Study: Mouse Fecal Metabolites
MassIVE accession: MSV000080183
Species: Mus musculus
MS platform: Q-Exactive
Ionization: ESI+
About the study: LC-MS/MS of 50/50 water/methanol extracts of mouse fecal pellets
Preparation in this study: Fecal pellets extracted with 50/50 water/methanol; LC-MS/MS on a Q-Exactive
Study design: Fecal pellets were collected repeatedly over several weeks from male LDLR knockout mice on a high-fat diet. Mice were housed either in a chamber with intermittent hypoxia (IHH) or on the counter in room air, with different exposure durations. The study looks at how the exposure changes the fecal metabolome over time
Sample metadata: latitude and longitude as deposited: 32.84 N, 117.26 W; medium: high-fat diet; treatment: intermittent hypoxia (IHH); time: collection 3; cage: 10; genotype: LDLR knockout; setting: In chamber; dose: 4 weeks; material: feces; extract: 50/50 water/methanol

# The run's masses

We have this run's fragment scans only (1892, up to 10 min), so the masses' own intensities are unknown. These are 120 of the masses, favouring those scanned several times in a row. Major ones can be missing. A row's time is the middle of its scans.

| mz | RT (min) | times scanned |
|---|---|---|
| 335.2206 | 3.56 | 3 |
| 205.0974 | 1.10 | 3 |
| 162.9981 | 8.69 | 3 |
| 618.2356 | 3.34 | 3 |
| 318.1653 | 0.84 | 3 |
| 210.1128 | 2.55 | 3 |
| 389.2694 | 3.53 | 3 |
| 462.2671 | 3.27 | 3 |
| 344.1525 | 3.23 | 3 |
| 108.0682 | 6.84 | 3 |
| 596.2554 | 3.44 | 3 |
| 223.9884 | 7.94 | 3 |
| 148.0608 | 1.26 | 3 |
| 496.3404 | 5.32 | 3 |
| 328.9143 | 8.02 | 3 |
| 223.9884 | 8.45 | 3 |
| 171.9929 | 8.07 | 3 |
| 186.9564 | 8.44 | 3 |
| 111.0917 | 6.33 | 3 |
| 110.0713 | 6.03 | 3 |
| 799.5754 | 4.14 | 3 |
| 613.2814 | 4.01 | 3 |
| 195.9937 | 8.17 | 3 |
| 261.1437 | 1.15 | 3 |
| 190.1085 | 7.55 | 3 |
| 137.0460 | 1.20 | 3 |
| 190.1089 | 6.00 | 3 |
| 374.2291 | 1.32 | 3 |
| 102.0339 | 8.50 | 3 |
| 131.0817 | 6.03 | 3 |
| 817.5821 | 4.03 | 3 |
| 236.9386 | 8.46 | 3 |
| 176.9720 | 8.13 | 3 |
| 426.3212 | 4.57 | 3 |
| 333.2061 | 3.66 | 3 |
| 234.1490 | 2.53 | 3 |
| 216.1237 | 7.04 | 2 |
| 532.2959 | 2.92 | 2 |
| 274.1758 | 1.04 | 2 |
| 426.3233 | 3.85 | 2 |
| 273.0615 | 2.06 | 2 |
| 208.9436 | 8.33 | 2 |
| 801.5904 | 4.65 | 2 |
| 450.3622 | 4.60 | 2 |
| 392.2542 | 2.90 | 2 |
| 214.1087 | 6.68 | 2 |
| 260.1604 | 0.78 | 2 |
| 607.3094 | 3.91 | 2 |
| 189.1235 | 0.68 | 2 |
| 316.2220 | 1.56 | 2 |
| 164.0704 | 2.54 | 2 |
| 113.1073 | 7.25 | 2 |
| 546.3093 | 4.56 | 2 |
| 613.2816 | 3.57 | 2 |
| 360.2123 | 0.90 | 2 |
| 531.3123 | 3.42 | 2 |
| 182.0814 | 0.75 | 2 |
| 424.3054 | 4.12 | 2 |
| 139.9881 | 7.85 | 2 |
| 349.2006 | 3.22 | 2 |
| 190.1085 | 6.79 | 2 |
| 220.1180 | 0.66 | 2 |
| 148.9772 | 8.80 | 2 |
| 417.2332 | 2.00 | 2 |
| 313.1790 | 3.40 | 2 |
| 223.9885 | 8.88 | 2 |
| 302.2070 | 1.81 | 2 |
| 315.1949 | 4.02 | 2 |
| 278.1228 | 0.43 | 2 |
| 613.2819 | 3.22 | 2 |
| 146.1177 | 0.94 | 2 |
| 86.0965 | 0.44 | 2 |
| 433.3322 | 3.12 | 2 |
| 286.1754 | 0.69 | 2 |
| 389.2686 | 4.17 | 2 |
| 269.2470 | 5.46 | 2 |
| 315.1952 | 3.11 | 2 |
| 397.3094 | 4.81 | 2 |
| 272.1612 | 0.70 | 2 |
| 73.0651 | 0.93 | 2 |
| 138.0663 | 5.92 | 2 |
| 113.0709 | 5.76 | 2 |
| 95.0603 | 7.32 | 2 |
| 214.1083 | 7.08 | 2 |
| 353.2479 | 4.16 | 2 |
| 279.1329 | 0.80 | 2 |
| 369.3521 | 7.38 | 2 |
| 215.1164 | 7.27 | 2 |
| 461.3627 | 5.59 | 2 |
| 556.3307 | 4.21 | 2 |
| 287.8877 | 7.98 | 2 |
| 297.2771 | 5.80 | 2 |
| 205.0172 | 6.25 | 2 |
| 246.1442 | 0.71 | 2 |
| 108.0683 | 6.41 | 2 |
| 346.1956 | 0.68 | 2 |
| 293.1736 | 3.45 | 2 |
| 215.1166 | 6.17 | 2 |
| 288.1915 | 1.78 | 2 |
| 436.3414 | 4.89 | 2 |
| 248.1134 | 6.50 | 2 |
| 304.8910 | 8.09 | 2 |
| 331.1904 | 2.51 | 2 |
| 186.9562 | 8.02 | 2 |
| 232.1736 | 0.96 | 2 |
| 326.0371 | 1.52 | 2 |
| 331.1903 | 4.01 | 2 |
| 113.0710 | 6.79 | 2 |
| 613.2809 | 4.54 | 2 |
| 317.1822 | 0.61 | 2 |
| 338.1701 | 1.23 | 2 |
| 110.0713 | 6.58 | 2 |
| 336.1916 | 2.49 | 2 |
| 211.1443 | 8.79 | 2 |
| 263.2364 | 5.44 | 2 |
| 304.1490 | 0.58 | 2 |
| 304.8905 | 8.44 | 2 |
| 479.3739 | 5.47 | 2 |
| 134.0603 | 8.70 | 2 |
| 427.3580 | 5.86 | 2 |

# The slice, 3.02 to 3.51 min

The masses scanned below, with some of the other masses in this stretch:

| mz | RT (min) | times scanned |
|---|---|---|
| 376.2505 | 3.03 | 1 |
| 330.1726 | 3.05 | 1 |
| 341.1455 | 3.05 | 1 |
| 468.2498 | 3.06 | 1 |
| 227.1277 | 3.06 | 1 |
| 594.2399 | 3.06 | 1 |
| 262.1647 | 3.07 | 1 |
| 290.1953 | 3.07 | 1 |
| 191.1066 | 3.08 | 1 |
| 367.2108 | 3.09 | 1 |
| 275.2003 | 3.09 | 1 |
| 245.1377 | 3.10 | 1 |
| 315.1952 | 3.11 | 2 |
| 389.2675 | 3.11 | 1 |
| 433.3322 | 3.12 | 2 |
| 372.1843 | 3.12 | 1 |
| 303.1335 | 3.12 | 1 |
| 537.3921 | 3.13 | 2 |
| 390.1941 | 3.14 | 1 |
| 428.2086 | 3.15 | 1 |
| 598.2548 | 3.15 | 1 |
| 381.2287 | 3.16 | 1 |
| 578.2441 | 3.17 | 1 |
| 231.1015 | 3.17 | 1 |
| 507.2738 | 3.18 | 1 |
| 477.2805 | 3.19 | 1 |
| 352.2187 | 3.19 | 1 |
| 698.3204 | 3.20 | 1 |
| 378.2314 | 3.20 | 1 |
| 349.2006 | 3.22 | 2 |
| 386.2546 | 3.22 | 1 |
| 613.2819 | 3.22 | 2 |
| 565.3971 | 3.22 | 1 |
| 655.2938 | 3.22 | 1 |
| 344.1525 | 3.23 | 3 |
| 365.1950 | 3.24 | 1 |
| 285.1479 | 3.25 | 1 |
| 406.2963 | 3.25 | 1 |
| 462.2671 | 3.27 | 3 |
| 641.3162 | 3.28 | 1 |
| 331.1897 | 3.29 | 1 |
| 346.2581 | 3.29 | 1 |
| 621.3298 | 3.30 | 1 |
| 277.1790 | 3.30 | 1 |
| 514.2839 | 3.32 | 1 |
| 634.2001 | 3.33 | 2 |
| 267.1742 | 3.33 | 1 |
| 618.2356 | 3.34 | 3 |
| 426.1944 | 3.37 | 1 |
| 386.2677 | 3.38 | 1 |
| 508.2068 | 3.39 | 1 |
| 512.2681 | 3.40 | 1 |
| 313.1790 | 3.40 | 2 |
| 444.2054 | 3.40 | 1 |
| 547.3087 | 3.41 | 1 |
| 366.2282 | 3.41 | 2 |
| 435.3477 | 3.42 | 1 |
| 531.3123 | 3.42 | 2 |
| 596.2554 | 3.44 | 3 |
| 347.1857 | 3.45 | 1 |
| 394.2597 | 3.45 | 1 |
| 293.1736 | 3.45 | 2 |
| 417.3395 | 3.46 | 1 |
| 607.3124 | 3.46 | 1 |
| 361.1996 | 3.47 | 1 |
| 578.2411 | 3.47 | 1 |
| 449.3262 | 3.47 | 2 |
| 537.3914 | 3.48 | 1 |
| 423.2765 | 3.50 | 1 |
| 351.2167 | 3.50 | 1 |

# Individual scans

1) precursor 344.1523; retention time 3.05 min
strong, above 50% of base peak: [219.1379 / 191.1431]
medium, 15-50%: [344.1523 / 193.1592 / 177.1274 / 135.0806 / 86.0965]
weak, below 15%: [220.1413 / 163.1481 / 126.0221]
C16H26NO5S+; most likely C16H25NO5S as [M+H]+. No structure assigned.
Annotated peaks: 344.1523 C16H26NO5S+ (precursor); 219.1379 C14H19O2+; 193.1592 C13H21O+; 191.1431 C13H19O+; 177.1274 C12H17O+; 163.1481 C12H19+; 135.0806 C9H11O+; 126.0221 C2H8NO3S+; 86.0965 C5H12N+

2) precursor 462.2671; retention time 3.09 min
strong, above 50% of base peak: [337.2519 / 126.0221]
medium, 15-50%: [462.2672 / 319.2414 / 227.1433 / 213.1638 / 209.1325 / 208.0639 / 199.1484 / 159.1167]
Best ion formula, uncertain: C26H40NO4S+.
Annotated peaks: 462.2672 C26H40NO4S+ (precursor); 337.2519 C24H33O+; 319.2414 C24H31+; 227.1433 C16H19O+; 213.1638 C16H21+; 209.1325 C16H17+; 208.0639 C7H14NO4S+; 199.1484 C15H19+; 159.1167 C12H15+; 126.0221 C2H8NO3S+

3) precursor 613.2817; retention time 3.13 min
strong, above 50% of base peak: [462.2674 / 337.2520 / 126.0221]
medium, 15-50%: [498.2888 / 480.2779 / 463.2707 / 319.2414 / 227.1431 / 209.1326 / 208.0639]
Tentatively 3-Sulfocholyltaurine, CC(CCC(=O)NCCS(=O)(=O)O)C1CCC2C3C(O)CC4CC(OS(=O)(=O)O)CCC4(C)C3CC(O)C12C or a related isomer (C26H45NO10S2, [M+NH4]+). Class: Steroids and steroid derivatives.
Annotated peaks: 498.2888 C23H48NO6S2+; 480.2779 C22H42NO10+; 462.2674 C22H40NO9+; 227.1431 C16H19O+; 208.0639 C7H14NO4S+; 126.0221 C2H8NO3S+
Chance of each structure for C26H45NO10S2 [M+NH4]+: 3-Sulfocholyltaurine, CC(CCC(=O)NCCS(=O)(=O)O)C1CCC2C3C(O)CC4CC(OS(=O)(=O)O)CCC4(C)C3CC(O)C12C, p=28%; CC(CCC(=O)NCCS(=O)(=O)O)C1CCC2C3C(OS(=O)(=O)O)CC4CC(O)CCC4(C)C3CC(O)C12C, p=14%; CC(CCC(=O)NCCS(=O)(=O)O)C1CCC2C3C(O)CC4CC(O)CCC4(C)C3CC(OS(=O)(=O)O)C12C (in silico), p=3%; not listed, p=55%

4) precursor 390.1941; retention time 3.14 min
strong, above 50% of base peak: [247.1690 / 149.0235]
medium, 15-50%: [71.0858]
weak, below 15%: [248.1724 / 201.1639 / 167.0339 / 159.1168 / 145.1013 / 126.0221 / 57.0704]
By mass alone: 159.1168 C12H15+, 145.1013 C11H13+, 71.0858 C5H11+, 57.0704 C4H9+.

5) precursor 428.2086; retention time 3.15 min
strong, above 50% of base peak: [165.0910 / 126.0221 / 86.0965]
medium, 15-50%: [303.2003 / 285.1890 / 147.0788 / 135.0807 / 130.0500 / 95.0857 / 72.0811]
By mass alone: 130.0500 C5H8NO3+, 95.0857 C7H11+, 86.0965 C5H12N+, 72.0811 C4H10N+. Commonly read as 86.0965 (leucine or isoleucine immonium), though other structures fit.

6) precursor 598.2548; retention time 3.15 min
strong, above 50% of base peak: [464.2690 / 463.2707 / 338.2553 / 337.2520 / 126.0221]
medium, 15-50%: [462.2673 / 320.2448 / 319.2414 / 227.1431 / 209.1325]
Best ion formula, uncertain: C26H46NO10S2+. The selected precursor is its M+2 isotope peak.

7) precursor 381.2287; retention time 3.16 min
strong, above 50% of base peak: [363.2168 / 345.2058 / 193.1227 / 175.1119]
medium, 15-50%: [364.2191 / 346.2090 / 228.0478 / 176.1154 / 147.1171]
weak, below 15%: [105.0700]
C21H33O6+; most likely C21H32O6 as [M+H]+. No structure assigned.
Annotated peaks: 363.2168 C21H31O5+; 345.2058 C21H29O4+; 193.1227 C12H17O2+; 175.1119 C12H15O+; 147.1171 C11H15+; 105.0700 C8H9+

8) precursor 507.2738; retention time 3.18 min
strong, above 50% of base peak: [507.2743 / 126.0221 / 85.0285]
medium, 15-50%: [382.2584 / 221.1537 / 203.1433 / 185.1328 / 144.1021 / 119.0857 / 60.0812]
C23H43N2O8S+; most likely C23H42N2O8S as [M+H]+. No structure assigned.
Annotated peaks: 507.2743 C23H43N2O8S+ (precursor); 382.2584 C21H36NO5+; 221.1537 C14H21O2+; 203.1433 C14H19O+; 185.1328 C14H17+; 144.1021 C7H14NO2+; 126.0221 C2H8NO3S+; 119.0857 C9H11+; 85.0285 C4H5O2+; 60.0812 C3H10N+
Chance of each structure for C23H42N2O8S [M+H]+: C[N+](C)(C)CC(CC(=O)[O-])OC(=O)CCCCCCCC=CCCCC(=O)NCCS(=O)(=O)O (in silico), p=11%; not listed, p=89%

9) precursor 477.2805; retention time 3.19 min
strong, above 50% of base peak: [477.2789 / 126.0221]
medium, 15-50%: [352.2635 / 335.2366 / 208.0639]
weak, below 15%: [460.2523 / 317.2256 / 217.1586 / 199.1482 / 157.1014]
Losses from the precursor: NH3 to 460.2523. By mass alone: 157.1014 C12H13+. Candidate ion formulas, none certain: C26H41N2O4S+ 0.13.

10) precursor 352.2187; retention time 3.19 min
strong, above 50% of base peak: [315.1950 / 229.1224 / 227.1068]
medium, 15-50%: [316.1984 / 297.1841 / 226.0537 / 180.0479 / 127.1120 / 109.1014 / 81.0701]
Likely calcium adduct ion: CaC15H38NO3S+.

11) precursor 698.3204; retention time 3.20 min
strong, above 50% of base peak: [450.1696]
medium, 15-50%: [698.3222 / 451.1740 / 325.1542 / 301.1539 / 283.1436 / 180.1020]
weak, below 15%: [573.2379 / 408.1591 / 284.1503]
C35H48N5O8S+; most likely C35H47N5O8S as [M+H]+. No structure assigned. Class: Tetrapyrroles and derivatives.
Annotated peaks: 698.3222 C35H48N5O8S+ (precursor); 573.2379 C28H37N4O7S+; 450.1696 C21H28N3O6S+; 408.1591 C19H26N3O5S+; 180.1020 C10H14NO2+

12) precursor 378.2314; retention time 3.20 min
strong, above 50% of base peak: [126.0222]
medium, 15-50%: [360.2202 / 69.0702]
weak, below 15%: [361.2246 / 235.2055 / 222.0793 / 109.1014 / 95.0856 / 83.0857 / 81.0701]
A weak lead: FA 16:1;O amide of taurine, C18H35NO5S, [M+H]+.
Annotated peaks: 360.2202 C18H34NO4S+; 235.2055 C16H27O+; 222.0793 C8H16NO4S+; 126.0222 C2H8NO3S+; 109.1014 C8H13+; 95.0856 C7H11+; 83.0857 C6H11+; 81.0701 C6H9+; 69.0702 C5H9+

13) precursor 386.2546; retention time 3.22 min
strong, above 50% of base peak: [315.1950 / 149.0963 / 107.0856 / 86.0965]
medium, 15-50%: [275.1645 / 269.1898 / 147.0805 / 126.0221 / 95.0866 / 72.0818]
Best ion formula, uncertain: C20H36NO6+.
Annotated peaks: 315.1950 C20H27O3+; 275.1645 C17H23O3+; 269.1898 C19H25O+; 149.0963 C10H13O+; 147.0805 C10H11O+; 107.0856 C8H11+; 95.0866 C7H11+

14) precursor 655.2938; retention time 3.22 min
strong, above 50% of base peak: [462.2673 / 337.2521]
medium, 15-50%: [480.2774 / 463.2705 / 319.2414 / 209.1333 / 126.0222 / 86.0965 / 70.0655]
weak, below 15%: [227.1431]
C28H51N2O11S2+; most likely C28H47NO11S2 as [M+NH4]+. No structure assigned.
Annotated peaks: 227.1431 C16H19O+; 126.0222 C2H8NO3S+; 86.0965 C5H12N+; 70.0655 C4H8N+

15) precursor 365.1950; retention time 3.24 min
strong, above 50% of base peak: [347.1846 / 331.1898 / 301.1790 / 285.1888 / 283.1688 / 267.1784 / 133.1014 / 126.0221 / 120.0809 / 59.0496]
Losses from the precursor: H2O to 347.1846, CH2O2 + H2O to 301.1790. By mass alone: 133.1014 C10H13+, 120.0809 C8H10N+, 59.0496 C3H7O+. Commonly read as 120.0809 (phenylalanine immonium), though other structures fit.

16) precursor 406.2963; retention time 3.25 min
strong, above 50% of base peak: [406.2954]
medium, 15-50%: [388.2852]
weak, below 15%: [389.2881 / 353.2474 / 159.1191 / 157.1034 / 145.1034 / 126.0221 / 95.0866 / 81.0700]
Composition C24H40NO4+; not identified further. Class: Steroids and steroid derivatives. This scan alone may not settle the call.
Annotated peaks: 406.2954 C24H40NO4+ (precursor); 388.2852 C24H38NO3+; 353.2474 C24H33O2+; 95.0866 C7H11+; 81.0700 C6H9+
Chance of each structure for C24H36O4 [M+NH4]+: 3,6-Diketocholanic acid, CC(CCC(=O)O)C1CCC2C3CC(=O)C4CC(=O)CCC4(C)C3CCC12C, p=8%; 3,7-Diketocholanic acid, CC(CCC(=O)O)C1CCC2C3C(=O)CC4CC(=O)CCC4(C)C3CCC12C, p=4%; CC(CCC(=O)O)C1CCC2C3CCC4CC(=O)C(=O)CC4(C)C3CCC12C, p=3%; not listed, p=85%

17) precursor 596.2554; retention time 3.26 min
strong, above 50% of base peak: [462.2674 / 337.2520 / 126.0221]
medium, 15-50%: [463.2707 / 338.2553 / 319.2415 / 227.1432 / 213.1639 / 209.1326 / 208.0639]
Tentatively 3-Sulfocholyltaurine, CC(CCC(=O)NCCS(=O)(=O)O)C1CCC2C3C(O)CC4CC(OS(=O)(=O)O)CCC4(C)C3CC(O)C12C or a related isomer (C26H45NO10S2, [M+H]+). Class: Steroids and steroid derivatives.
Annotated peaks: 462.2674 C22H40NO9+; 337.2520 C24H33O+; 319.2415 C24H31+; 227.1432 C16H19O+; 213.1639 C16H21+; 209.1326 C16H17+; 208.0639 C7H14NO4S+; 126.0221 C2H8NO3S+
Chance of each structure for C26H45NO10S2 [M+H]+: 3-Sulfocholyltaurine, CC(CCC(=O)NCCS(=O)(=O)O)C1CCC2C3C(O)CC4CC(OS(=O)(=O)O)CCC4(C)C3CC(O)C12C, p=40%; CC(CCC(=O)NCCS(=O)(=O)O)C1CCC2C3C(OS(=O)(=O)O)CC4CC(O)CCC4(C)C3CC(O)C12C, p=13%; CC(CCC(=O)NCCS(=O)(=O)O)C1CCC2C3C(OS(=O)(=O)O)C(O)C4CC(O)CCC4(C)C3CCC12C, p=6%; not listed, p=41%

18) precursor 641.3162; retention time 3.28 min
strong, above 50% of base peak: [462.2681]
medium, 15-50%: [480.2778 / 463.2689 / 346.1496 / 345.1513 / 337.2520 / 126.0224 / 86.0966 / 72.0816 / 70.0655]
By mass alone: 86.0966 C5H12N+, 72.0816 C4H10N+, 70.0655 C4H8N+. Commonly read as 86.0966 (leucine or isoleucine immonium), 70.0655 (proline immonium), though other structures fit.

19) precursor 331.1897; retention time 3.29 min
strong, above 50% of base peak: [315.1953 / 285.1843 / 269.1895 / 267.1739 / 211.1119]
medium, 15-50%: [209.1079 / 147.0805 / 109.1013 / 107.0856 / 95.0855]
C20H27O4+; most likely C20H26O4 as [M+H]+. No structure assigned.
Annotated peaks: 285.1843 C19H25O2+; 269.1895 C19H25O+; 267.1739 C19H23O+; 211.1119 C15H15O+; 147.0805 C10H11O+; 109.1013 C8H13+; 107.0856 C8H11+; 95.0855 C7H11+
Chance of each structure for C20H26O4 [M+H]+: 15-Hydroxy-7-oxodehydroabietic acid, CC(C)(O)c1ccc2c(c1)C(=O)CC1C(C)(C(=O)O)CCCC21C, p=34%; C=C1C(=O)C23CCC4C(C)(C(=O)O)CCCC4(C)C2=CCC1(O)C3, p=9%; C=C(CO)c1ccc2c(c1)C(O)CC1C(C)(C(=O)O)CCCC21C, p=7%; C=C1C(=O)C23CC1CC=C2C1(C)CCCC(C)(C(=O)O)C1C(O)C3, p=4%; not listed, p=46%

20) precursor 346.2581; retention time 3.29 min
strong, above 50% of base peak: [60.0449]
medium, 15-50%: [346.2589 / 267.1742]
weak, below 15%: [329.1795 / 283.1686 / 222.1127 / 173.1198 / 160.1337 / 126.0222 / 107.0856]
Best ion formula, uncertain: C18H36NO5+. This scan alone may not settle the call.
Annotated peaks: 346.2589 C18H36NO5+ (precursor); 173.1198 C12H15N+•; 160.1337 C8H18NO2+; 107.0856 C8H11+; 60.0449 C2H6NO+

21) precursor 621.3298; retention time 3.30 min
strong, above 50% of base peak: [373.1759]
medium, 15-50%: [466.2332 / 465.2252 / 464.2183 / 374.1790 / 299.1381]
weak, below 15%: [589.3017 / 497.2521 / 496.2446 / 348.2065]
Best ion formula, uncertain: C34H45N4O7+.
Annotated peaks: 589.3017 C33H41N4O6+; 497.2521 C29H37O7+; 496.2446 C27H34N3O6+; 466.2332 C26H32N3O5+; 465.2252 C28H33O6+; 464.2183 C26H30N3O5+; 373.1759 C20H25N2O5+; 348.2065 C22H26N3O+; 299.1381 C17H19N2O3+

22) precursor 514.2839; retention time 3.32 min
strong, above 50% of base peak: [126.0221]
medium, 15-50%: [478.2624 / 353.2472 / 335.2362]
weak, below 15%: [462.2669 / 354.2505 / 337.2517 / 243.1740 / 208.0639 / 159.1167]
Tentatively 7-oxo-taurodeoxycholate, CC(CCC(=O)NCCS(=O)(=O)O)C1CCC2C3C(=O)CC4CC(O)CCC4(C)C3CC(O)C12C (C26H43NO7S, [M+H]+). Class: Steroids and steroid derivatives.
Annotated peaks: 478.2624 C26H40NO5S+; 353.2472 C24H33O2+; 337.2517 C24H33O+; 335.2362 C24H31O+; 243.1740 C17H23O+; 208.0639 C7H14NO4S+; 159.1167 C12H15+; 126.0221 C2H8NO3S+
Chance of each structure for C26H43NO7S [M+H]+: 7-oxo-taurodeoxycholate, CC(CCC(=O)NCCS(=O)(=O)O)C1CCC2C3C(=O)CC4CC(O)CCC4(C)C3CC(O)C12C, p=51%; not listed, p=49%

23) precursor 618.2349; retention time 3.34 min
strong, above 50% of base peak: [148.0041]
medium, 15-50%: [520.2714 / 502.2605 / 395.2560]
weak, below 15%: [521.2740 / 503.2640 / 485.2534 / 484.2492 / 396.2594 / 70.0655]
Tentatively 3-Sulfocholyltaurine, CC(CCC(=O)NCCS(=O)(=O)O)C1CCC2C3C(O)CC4CC(OS(=O)(=O)O)CCC4(C)C3CC(O)C12C or a related isomer (C26H45NO10S2, [M+Na]+). Class: Steroids and steroid derivatives.
Annotated peaks: 520.2714 C26H43NNaO6S+; 70.0655 C4H8N+
Chance of each structure for C26H45NO10S2 [M+Na]+: 3-Sulfocholyltaurine, CC(CCC(=O)NCCS(=O)(=O)O)C1CCC2C3C(O)CC4CC(OS(=O)(=O)O)CCC4(C)C3CC(O)C12C, p=14%; CC(CCC(=O)NCCS(=O)(=O)O)C1CCC2C3C(OS(=O)(=O)O)CC4CC(O)CCC4(C)C3CC(O)C12C, p=9%; CC(CCC(=O)NCCS(=O)(=O)O)C1CCC2C3C(OS(=O)(=O)O)C(O)C4CC(O)CCC4(C)C3CCC12C, p=7%; not listed, p=70%

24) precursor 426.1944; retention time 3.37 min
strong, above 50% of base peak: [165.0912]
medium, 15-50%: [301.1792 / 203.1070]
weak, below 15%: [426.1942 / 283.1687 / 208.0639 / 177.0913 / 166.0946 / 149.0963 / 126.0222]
C21H32NO6S+; most likely C21H31NO6S as [M+H]+. No structure assigned.
Annotated peaks: 426.1942 C21H32NO6S+ (precursor); 301.1792 C19H25O3+; 283.1687 C19H23O2+; 208.0639 C7H14NO4S+; 203.1070 C13H15O2+; 177.0913 C11H13O2+; 165.0912 C10H13O2+; 149.0963 C10H13O+; 126.0222 C2H8NO3S+

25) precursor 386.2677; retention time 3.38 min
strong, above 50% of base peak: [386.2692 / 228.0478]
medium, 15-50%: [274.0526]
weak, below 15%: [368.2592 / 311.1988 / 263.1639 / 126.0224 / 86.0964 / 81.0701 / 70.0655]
Best ion formula, uncertain: C24H36NO3+.

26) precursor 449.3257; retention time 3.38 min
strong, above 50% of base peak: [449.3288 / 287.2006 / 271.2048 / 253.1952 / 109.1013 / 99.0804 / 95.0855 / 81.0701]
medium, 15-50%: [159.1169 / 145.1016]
By mass alone: 159.1169 C12H15+, 145.1016 C11H13+, 109.1013 C8H13+, 95.0855 C7H11+, 81.0701 C6H9+.

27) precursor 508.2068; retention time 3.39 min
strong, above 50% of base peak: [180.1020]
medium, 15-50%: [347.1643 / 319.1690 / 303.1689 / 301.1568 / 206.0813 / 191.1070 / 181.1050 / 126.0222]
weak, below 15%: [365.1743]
Not annotated.

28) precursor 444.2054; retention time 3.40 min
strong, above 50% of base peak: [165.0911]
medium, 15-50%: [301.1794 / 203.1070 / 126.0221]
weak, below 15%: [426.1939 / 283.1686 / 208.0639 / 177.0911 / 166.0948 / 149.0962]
Losses from the precursor: H2O to 426.1939.

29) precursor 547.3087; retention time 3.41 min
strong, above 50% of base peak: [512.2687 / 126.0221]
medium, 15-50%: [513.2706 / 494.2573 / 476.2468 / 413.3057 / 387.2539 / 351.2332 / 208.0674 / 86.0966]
Best ion formula, uncertain: C26H47N2O8S+. Another ion of the same compound would help confirm this.
Annotated peaks: 512.2687 C26H42NO7S+; 494.2573 C26H40NO6S+; 476.2468 C26H38NO5S+; 208.0674 C10H12N2OS+•; 126.0221 C2H8NO3S+; 86.0966 C5H12N+

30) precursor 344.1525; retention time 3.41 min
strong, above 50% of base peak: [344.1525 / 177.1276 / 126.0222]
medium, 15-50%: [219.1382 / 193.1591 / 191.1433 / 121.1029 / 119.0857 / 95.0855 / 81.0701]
Best ion formula, uncertain: C16H26NO5S+. This scan alone may not settle the call.
Annotated peaks: 344.1525 C16H26NO5S+ (precursor); 219.1382 C14H19O2+; 193.1591 C13H21O+; 191.1433 C13H19O+; 177.1276 C12H17O+; 126.0222 C2H8NO3S+; 119.0857 C9H11+; 95.0855 C7H11+; 81.0701 C6H9+

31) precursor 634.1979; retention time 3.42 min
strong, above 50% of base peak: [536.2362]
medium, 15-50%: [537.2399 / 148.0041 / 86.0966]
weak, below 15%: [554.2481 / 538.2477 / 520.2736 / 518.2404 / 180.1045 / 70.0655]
By mass alone: 86.0966 C5H12N+, 70.0655 C4H8N+. Commonly read as 86.0966 (leucine or isoleucine immonium), though other structures fit.

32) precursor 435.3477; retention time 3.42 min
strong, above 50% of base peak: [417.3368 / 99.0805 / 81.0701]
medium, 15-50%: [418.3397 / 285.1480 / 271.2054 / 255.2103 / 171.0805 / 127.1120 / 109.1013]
C27H47O4+; most likely C27H46O4 as [M+H]+. No structure assigned. Class: Steroids and steroid derivatives.
Annotated peaks: 417.3368 C27H45O3+; 171.0805 C12H11O+; 127.1120 C8H15O+; 109.1013 C8H13+; 99.0805 C6H11O+; 81.0701 C6H9+

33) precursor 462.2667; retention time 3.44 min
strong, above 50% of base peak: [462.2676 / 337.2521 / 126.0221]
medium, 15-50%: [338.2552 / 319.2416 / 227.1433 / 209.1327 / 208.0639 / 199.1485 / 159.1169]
Best ion formula, uncertain: C26H40NO4S+.
Annotated peaks: 462.2676 C26H40NO4S+ (precursor); 337.2521 C24H33O+; 319.2416 C24H31+; 227.1433 C16H19O+; 209.1327 C16H17+; 208.0639 C7H14NO4S+; 199.1485 C15H19+; 159.1169 C12H15+; 126.0221 C2H8NO3S+

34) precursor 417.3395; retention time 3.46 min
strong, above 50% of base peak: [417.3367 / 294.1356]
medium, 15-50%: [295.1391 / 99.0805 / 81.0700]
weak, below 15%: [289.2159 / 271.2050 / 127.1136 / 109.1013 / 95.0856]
Appears at about the same time as scan 32, and the two masses fit one molecule, C27H46O4, as [M+H]+ there and [M+H-H2O]+ here. That would make the ion C27H45O3+.

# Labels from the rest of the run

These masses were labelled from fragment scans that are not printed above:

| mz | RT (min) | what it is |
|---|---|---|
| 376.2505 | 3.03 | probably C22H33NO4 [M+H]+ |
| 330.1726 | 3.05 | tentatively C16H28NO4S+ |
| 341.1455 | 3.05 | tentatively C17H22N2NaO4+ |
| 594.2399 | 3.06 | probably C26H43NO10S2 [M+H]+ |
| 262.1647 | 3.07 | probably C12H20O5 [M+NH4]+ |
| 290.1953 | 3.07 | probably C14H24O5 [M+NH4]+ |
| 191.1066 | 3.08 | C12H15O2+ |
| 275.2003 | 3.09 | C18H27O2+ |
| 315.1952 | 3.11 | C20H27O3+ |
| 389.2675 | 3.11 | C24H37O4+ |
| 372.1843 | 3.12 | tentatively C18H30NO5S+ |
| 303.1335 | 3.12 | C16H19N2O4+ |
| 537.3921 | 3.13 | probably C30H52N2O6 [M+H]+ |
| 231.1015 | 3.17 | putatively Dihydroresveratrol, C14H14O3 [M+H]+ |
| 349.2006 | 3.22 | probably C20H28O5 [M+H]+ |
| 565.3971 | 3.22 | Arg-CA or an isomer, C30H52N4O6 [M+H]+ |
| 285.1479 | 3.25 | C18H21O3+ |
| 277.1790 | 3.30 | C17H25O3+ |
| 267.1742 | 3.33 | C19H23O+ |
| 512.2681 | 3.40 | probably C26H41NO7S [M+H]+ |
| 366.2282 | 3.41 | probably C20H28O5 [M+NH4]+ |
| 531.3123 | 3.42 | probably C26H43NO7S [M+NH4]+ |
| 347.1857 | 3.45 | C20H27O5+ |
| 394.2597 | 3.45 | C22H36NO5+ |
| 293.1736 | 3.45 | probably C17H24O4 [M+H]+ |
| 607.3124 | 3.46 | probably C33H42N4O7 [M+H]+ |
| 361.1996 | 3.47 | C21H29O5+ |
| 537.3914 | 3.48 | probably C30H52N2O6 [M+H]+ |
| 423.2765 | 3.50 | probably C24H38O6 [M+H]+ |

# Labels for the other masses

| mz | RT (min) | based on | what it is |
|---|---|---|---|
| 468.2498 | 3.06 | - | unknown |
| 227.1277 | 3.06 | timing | probably [M+H-H2O]+ of the molecule that gives 262.1647 (C12H20O5) |
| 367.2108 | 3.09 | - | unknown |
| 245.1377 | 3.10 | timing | probably [M+H]+ of the molecule that gives 262.1647 (C12H20O5) |
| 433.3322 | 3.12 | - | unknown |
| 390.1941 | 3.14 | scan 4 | unknown |
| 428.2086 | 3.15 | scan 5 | unknown |
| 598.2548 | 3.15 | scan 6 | perhaps an isotope peak of C26H46NO10S2+ |
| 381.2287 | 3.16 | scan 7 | probably C21H32O6 [M+H]+ |
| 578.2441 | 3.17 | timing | probably [M+H-H2O]+ of the molecule that gives 613.2819 (tentatively 3-Sulfocholyltaurine or an isomer) |
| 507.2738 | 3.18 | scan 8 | probably C23H42N2O8S [M+H]+ |
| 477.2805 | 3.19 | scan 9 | unknown |
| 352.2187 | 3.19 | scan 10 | probably a calcium adduct ion |
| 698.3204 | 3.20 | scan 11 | probably C35H47N5O8S [M+H]+ |
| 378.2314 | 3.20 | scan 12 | tentatively FA 16:1;O amide of taurine, C18H35NO5S [M+H]+ |
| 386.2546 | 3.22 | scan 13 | tentatively C20H36NO6+ |
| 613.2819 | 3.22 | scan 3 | tentatively 3-Sulfocholyltaurine or an isomer, C26H45NO10S2 [M+NH4]+ |
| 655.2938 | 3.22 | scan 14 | probably C28H47NO11S2 [M+NH4]+ |
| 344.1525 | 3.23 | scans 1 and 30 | probably C16H25NO5S [M+H]+ |
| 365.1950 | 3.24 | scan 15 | unknown |
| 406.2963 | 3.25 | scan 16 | probably C24H40NO4+ |
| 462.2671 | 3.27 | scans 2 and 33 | tentatively C26H40NO4S+ |
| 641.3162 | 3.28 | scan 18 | unknown |
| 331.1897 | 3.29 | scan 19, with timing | probably [M+H-H2O]+ of the molecule that gives 349.2006 (C20H28O5) |
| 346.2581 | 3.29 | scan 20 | tentatively C18H36NO5+ |
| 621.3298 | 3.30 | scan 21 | tentatively C34H45N4O7+ |
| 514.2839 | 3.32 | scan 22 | tentatively 7-oxo-taurodeoxycholate, C26H43NO7S [M+H]+ |
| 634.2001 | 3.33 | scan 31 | unknown |
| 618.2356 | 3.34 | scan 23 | tentatively 3-Sulfocholyltaurine or an isomer, C26H45NO10S2 [M+Na]+ |
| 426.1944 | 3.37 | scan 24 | probably C21H31NO6S [M+H]+ |
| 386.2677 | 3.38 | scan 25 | tentatively C24H36NO3+ |
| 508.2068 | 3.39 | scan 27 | unknown |
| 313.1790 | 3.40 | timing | probably [M+H-2H2O]+ of the molecule that gives 366.2282 (C20H28O5) |
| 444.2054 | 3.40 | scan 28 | unknown |
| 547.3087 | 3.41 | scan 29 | tentatively C26H47N2O8S+ |
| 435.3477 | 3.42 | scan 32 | probably C27H46O4 [M+H]+ |
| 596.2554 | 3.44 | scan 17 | tentatively 3-Sulfocholyltaurine or an isomer, C26H45NO10S2 [M+H]+ |
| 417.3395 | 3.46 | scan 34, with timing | probably [M+H-H2O]+ of the molecule that gives 435.3477 (C27H46O4) |
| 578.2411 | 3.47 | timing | probably [M+H-H2O]+ of the molecule that gives 596.2554 (tentatively 3-Sulfocholyltaurine or an isomer) |
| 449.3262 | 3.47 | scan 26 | unknown |
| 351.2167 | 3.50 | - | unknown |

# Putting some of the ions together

- At 3.07 min, 3 masses probably come from one molecule, C12H20O5: 262.1647 [M+NH4]+, 245.1377 [M+H]+ and 227.1277 [M+H-H2O]+.
- At 3.22 min, 2 masses probably come from one molecule, C20H28O5: 349.2006 [M+H]+ and 331.1897 [M+H-H2O]+.
- At 3.22 min, 2 masses probably come from one molecule, tentatively 3-Sulfocholyltaurine or an isomer (C26H45NO10S2): 613.2819 [M+NH4]+ and 578.2441 [M+H-H2O]+.
- At 3.41 min, 2 masses probably come from one molecule, C20H28O5: 366.2282 [M+NH4]+ and 313.1790 [M+H-2H2O]+.
- At 3.42 min, 2 masses probably come from one molecule, C27H46O4: 435.3477 [M+H]+ and 417.3395 [M+H-H2O]+.
- At 3.44 min, 2 masses probably come from one molecule, tentatively 3-Sulfocholyltaurine or an isomer (C26H45NO10S2): 596.2554 [M+H]+ and 578.2411 [M+H-H2O]+.